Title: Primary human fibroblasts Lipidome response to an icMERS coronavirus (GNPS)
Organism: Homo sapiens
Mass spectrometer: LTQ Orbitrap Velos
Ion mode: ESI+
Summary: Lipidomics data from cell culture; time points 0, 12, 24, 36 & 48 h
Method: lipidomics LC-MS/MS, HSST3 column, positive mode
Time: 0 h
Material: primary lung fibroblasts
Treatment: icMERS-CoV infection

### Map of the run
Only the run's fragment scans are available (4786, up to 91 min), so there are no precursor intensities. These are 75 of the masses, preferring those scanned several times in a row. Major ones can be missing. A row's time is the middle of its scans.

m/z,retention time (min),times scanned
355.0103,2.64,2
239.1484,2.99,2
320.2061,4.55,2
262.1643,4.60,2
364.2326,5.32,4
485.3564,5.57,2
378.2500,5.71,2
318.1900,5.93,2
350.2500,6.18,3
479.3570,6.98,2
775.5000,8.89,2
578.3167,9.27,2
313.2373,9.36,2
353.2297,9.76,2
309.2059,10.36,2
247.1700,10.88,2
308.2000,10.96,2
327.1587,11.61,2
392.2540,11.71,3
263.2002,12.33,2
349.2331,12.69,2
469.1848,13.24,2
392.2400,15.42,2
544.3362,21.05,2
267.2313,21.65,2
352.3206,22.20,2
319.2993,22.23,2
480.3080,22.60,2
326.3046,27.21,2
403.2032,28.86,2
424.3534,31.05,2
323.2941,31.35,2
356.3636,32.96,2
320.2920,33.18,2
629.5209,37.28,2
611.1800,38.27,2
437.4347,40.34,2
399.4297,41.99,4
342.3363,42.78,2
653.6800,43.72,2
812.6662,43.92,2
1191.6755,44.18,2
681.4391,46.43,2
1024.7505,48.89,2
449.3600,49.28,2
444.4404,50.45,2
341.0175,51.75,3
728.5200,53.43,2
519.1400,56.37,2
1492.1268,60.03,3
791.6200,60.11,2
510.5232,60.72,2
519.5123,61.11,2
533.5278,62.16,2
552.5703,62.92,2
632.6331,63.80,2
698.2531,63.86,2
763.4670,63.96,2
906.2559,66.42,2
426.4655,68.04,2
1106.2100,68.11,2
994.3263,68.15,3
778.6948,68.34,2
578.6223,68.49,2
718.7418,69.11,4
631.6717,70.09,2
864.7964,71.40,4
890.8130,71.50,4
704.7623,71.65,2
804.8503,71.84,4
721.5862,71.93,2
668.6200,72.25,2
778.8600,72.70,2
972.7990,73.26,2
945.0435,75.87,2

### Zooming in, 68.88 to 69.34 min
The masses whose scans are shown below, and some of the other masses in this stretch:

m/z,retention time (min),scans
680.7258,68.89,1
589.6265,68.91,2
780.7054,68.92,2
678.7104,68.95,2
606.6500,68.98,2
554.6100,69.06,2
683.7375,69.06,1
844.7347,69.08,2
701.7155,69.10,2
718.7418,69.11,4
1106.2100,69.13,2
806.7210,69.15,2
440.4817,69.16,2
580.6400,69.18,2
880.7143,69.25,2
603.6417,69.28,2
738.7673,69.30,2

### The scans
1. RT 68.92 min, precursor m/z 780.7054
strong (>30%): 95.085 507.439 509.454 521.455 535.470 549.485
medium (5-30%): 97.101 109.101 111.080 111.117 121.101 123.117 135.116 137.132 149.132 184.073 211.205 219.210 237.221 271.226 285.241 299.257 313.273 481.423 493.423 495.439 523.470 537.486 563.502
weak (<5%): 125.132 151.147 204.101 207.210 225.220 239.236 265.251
[M+NH4]+ of TG 45:1, C48H90O6 (rule-based lipid annotation).
Fragment ions: 563.502 C36H67O4+; 549.485 C35H65O4+; 537.486 C34H65O4+; 535.470 C34H63O4+; 523.470 C33H63O4+; 521.455 C33H61O4+; 509.454 C32H61O4+; 507.439 C32H59O4+; 495.439 C31H59O4+; 493.423 C31H57O4+; 481.423 C30H57O4+; 313.273 C19H37O3+; 299.257 C18H35O3+; 285.241 C17H33O3+; 271.226 C16H31O3+; 239.236 C16H31O+; 237.221 C16H29O+; 225.220 C15H29O+; 219.210 C16H27+; 211.205 C14H27O+; 149.132 C11H17+; 137.132 C10H17+; 135.116 C10H15+; 123.117 C9H15+; 121.101 C9H13+; 111.117 C8H15+; 111.080 C7H11O+; 109.101 C8H13+; 97.101 C7H13+; 95.085 C7H11+

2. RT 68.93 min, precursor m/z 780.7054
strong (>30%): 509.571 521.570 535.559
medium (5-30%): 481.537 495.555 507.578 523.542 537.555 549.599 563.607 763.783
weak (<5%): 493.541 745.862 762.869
The ion is C48H94NO6+. A better scan would help confirm this.

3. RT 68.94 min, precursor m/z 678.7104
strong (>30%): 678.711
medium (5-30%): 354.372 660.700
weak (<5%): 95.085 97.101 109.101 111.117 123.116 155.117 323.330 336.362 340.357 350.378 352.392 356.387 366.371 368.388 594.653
The ion is C45H92NO2+. Confidence 0.94.
Fragment ions: 678.711 C45H92NO2+ precursor; 660.700 C45H90NO+ (loss of H2O); 368.388 C24H50NO+; 366.371 C24H48NO+; 356.387 C23H50NO+; 354.372 C23H48NO+; 352.392 C24H50N+; 350.378 C24H48N+; 340.357 C22H46NO+; 336.362 C23H46N+; 323.330 C22H43O+; 123.116 C9H15+; 111.117 C8H15+; 109.101 C8H13+; 97.101 C7H13+; 95.085 C7H11+

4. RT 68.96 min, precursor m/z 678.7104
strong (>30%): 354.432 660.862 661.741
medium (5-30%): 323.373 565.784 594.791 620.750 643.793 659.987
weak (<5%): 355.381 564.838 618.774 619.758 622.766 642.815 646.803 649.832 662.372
The ion is C45H92NO2+. A better scan would help confirm this.

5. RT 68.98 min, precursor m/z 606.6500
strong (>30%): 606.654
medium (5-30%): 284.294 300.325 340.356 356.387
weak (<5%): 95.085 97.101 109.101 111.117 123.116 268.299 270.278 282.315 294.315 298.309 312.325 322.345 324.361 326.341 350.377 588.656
Tentative composition C41H84NO+. Confidence 0.67.
Possible structures for C41H83NO [M+H]+ (probability): 7% CCCCCCCCCCCCCCCCCCCCCC(=O)NCCCCCCCCCCCCCCCCCCC (in silico); 5% CCCCCCCCCCCCCCCCCCCCCCCNC(=O)CCCCCCCCCCCCCCCCC (in silico); 88% something else
Fragment ions: 606.654 C41H84NO+ precursor; 356.387 C23H50NO+; 350.377 C24H48N+; 340.356 C22H46NO+; 312.325 C20H42NO+; 300.325 C19H42NO+; 294.315 C20H40N+; 284.294 C18H38NO+; 111.117 C8H15+; 97.101 C7H13+

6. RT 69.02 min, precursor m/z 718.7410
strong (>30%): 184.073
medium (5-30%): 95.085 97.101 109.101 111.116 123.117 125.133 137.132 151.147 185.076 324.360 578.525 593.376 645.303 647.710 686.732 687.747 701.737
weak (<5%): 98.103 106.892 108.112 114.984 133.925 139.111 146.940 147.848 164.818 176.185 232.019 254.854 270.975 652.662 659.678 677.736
Fragments with one fitting formula: 137.132 C10H17+, 125.133 C9H17+, 123.117 C9H15+, 111.116 C8H15+, 109.101 C8H13+, 97.101 C7H13+, 95.085 C7H11+. No confident formula. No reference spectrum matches.

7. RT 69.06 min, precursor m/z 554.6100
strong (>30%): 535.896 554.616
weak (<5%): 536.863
Reads as inorganic or metal-containing ion. Confidence 0.80.

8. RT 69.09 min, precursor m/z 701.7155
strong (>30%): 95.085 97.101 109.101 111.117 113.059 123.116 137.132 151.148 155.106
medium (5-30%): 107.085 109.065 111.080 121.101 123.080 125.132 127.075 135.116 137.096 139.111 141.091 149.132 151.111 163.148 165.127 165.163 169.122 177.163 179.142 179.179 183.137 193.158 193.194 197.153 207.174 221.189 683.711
Tentative composition C48H93O2+. Another ion of the same compound would help confirm this. Confidence 0.67.
Fragment ions: 221.189 C15H25O+; 207.174 C14H23O+; 197.153 C12H21O2+; 193.194 C14H25+; 193.158 C13H21O+; 183.137 C11H19O2+; 179.179 C13H23+; 179.142 C12H19O+; 177.163 C13H21+; 169.122 C10H17O2+; 165.163 C12H21+; 165.127 C11H17O+; 163.148 C12H19+; 155.106 C9H15O2+; 151.148 C11H19+; 151.111 C10H15O+; 149.132 C11H17+; 141.091 C8H13O2+; 139.111 C9H15O+; 137.132 C10H17+; 137.096 C9H13O+; 135.116 C10H15+; 127.075 C7H11O2+; 125.132 C9H17+; 123.116 C9H15+; 123.080 C8H11O+; 121.101 C9H13+; 113.059 C6H9O2+; 111.117 C8H15+; 111.080 C7H11O+; 109.101 C8H13+; 109.065 C7H9O+; 107.085 C8H11+; 97.101 C7H13+; 95.085 C7H11+

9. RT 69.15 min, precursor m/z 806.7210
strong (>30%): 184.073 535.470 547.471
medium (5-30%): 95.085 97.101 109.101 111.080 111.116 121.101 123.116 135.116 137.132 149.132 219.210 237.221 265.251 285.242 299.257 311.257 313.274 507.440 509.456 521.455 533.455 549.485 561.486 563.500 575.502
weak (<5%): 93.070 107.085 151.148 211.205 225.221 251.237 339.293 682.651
Lipid: TG 47:2 (C50H92O6, [M+NH4]+). Only the total of carbons and double bonds is known.
Fragment ions: 575.502 C37H67O4+; 563.500 C36H67O4+; 561.486 C36H65O4+; 549.485 C35H65O4+; 547.471 C35H63O4+; 535.470 C34H63O4+; 533.455 C34H61O4+; 521.455 C33H61O4+; 509.456 C32H61O4+; 507.440 C32H59O4+; 313.274 C19H37O3+; 311.257 C19H35O3+; 299.257 C18H35O3+; 285.242 C17H33O3+; 265.251 C18H33O+; 237.221 C16H29O+; 219.210 C16H27+; 149.132 C11H17+; 137.132 C10H17+; 135.116 C10H15+; 123.116 C9H15+; 121.101 C9H13+; 111.116 C8H15+; 111.080 C7H11O+; 109.101 C8H13+; 97.101 C7H13+; 95.085 C7H11+; 93.070 C7H9+

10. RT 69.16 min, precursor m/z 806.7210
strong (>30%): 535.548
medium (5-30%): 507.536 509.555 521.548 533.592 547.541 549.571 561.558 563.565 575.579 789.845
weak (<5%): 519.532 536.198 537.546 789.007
Ion C50H96NO6+, likely [M+NH4]+ of C50H92O6; structure open. A better scan would help confirm this. Confidence 0.89.
Fragment ions: 575.579 C39H75O2+; 561.558 C38H73O2+; 547.541 C37H71O2+; 535.548 C36H71O2+

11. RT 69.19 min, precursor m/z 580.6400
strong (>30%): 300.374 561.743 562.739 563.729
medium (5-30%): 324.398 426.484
Reads as inorganic or metal-containing ion. Confidence 0.80.

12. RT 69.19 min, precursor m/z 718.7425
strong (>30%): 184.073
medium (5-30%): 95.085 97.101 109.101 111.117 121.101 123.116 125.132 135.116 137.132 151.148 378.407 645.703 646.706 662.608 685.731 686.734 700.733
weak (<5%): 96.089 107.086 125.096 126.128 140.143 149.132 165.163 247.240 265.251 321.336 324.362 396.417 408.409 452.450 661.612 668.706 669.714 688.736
Losses from the precursor: H2O to 700.733. Fragments with one fitting formula: 151.148 C11H19+, 137.132 C10H17+, 125.132 C9H17+, 123.116 C9H15+, 121.101 C9H13+, 111.117 C8H15+, 109.101 C8H13+, 97.101 C7H13+, 95.085 C7H11+. No confident formula. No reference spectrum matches.

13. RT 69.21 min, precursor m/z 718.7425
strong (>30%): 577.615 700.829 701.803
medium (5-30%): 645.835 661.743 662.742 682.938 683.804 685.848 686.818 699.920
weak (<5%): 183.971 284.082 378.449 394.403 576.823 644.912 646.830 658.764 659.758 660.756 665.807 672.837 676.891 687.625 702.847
Tentative composition C48H96NO2+. A better scan would help confirm this. Much of the strong signal is not assigned to this ion.

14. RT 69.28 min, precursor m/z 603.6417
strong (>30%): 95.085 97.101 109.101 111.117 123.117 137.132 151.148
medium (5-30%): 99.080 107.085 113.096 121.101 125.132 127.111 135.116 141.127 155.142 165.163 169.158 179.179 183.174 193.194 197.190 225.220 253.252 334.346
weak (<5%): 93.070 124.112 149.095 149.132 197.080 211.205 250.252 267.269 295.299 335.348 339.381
Candidate ion formulas, none certain: C42H83O+ 0.67. Top candidate: [M+H]+ of C42H82O. Under C42H83O+: fragments: 295.299 C20H39O+, 253.252 C17H33O+, 225.220 C15H29O+, 211.205 C14H27O+, 197.190 C13H25O+, 193.194 C14H25+, 183.174 C12H23O+, 179.179 C13H23+, 169.158 C11H21O+, 165.163 C12H21+, 155.142 C10H19O+, 151.148 C11H19+, 149.132 C11H17+, 141.127 C9H17O+, 137.132 C10H17+, 135.116 C10H15+, 127.111 C8H15O+, 125.132 C9H17+, 123.117 C9H15+, 121.101 C9H13+, 113.096 C7H13O+, 111.117 C8H15+, 109.101 C8H13+, 107.085 C8H11+, 99.080 C6H11O+, 97.101 C7H13+, 95.085 C7H11+, 93.070 C7H9+. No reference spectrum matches.

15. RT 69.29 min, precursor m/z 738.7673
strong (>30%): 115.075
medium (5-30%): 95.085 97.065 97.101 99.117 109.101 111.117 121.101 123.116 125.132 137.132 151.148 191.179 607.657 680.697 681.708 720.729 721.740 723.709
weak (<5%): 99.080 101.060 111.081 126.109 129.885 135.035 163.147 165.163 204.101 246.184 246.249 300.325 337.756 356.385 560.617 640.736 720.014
Losses from the precursor: NH3 to 721.740. Candidate ion formulas, none certain: C48H100NO3+ 0.68. Under C48H100NO3+: peaks explained: 721.740 C48H97O3+, 681.708 C45H93O3+, 300.325 C19H42NO+, 191.179 C14H23+, 165.163 C12H21+, 151.148 C11H19+, 137.132 C10H17+, 125.132 C9H17+, 123.116 C9H15+, 121.101 C9H13+, 115.075 C6H11O2+, 111.117 C8H15+, 109.101 C8H13+, 99.117 C7H15+, 97.101 C7H13+, 97.065 C6H9O+, 95.085 C7H11+. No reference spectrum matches.

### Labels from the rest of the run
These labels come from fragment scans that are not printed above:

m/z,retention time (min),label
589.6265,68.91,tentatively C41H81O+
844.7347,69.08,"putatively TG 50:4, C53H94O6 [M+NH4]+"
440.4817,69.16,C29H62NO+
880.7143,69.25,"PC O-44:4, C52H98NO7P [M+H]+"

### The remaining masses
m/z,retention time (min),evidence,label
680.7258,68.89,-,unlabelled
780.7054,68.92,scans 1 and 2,"TG 45:1, C48H90O6 [M+NH4]+"
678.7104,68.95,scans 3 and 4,C45H92NO2+
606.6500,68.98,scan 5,tentatively C41H84NO+
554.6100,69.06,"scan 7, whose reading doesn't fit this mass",unlabelled
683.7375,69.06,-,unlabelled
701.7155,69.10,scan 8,tentatively C48H93O2+
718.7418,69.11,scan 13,tentatively C48H96NO2+ (the spectrum may be mixed)
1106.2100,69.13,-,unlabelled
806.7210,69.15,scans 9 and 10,"TG 47:2, C50H92O6 [M+NH4]+"
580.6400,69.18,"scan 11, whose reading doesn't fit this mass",unlabelled
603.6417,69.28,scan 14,unlabelled
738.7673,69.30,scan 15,unlabelled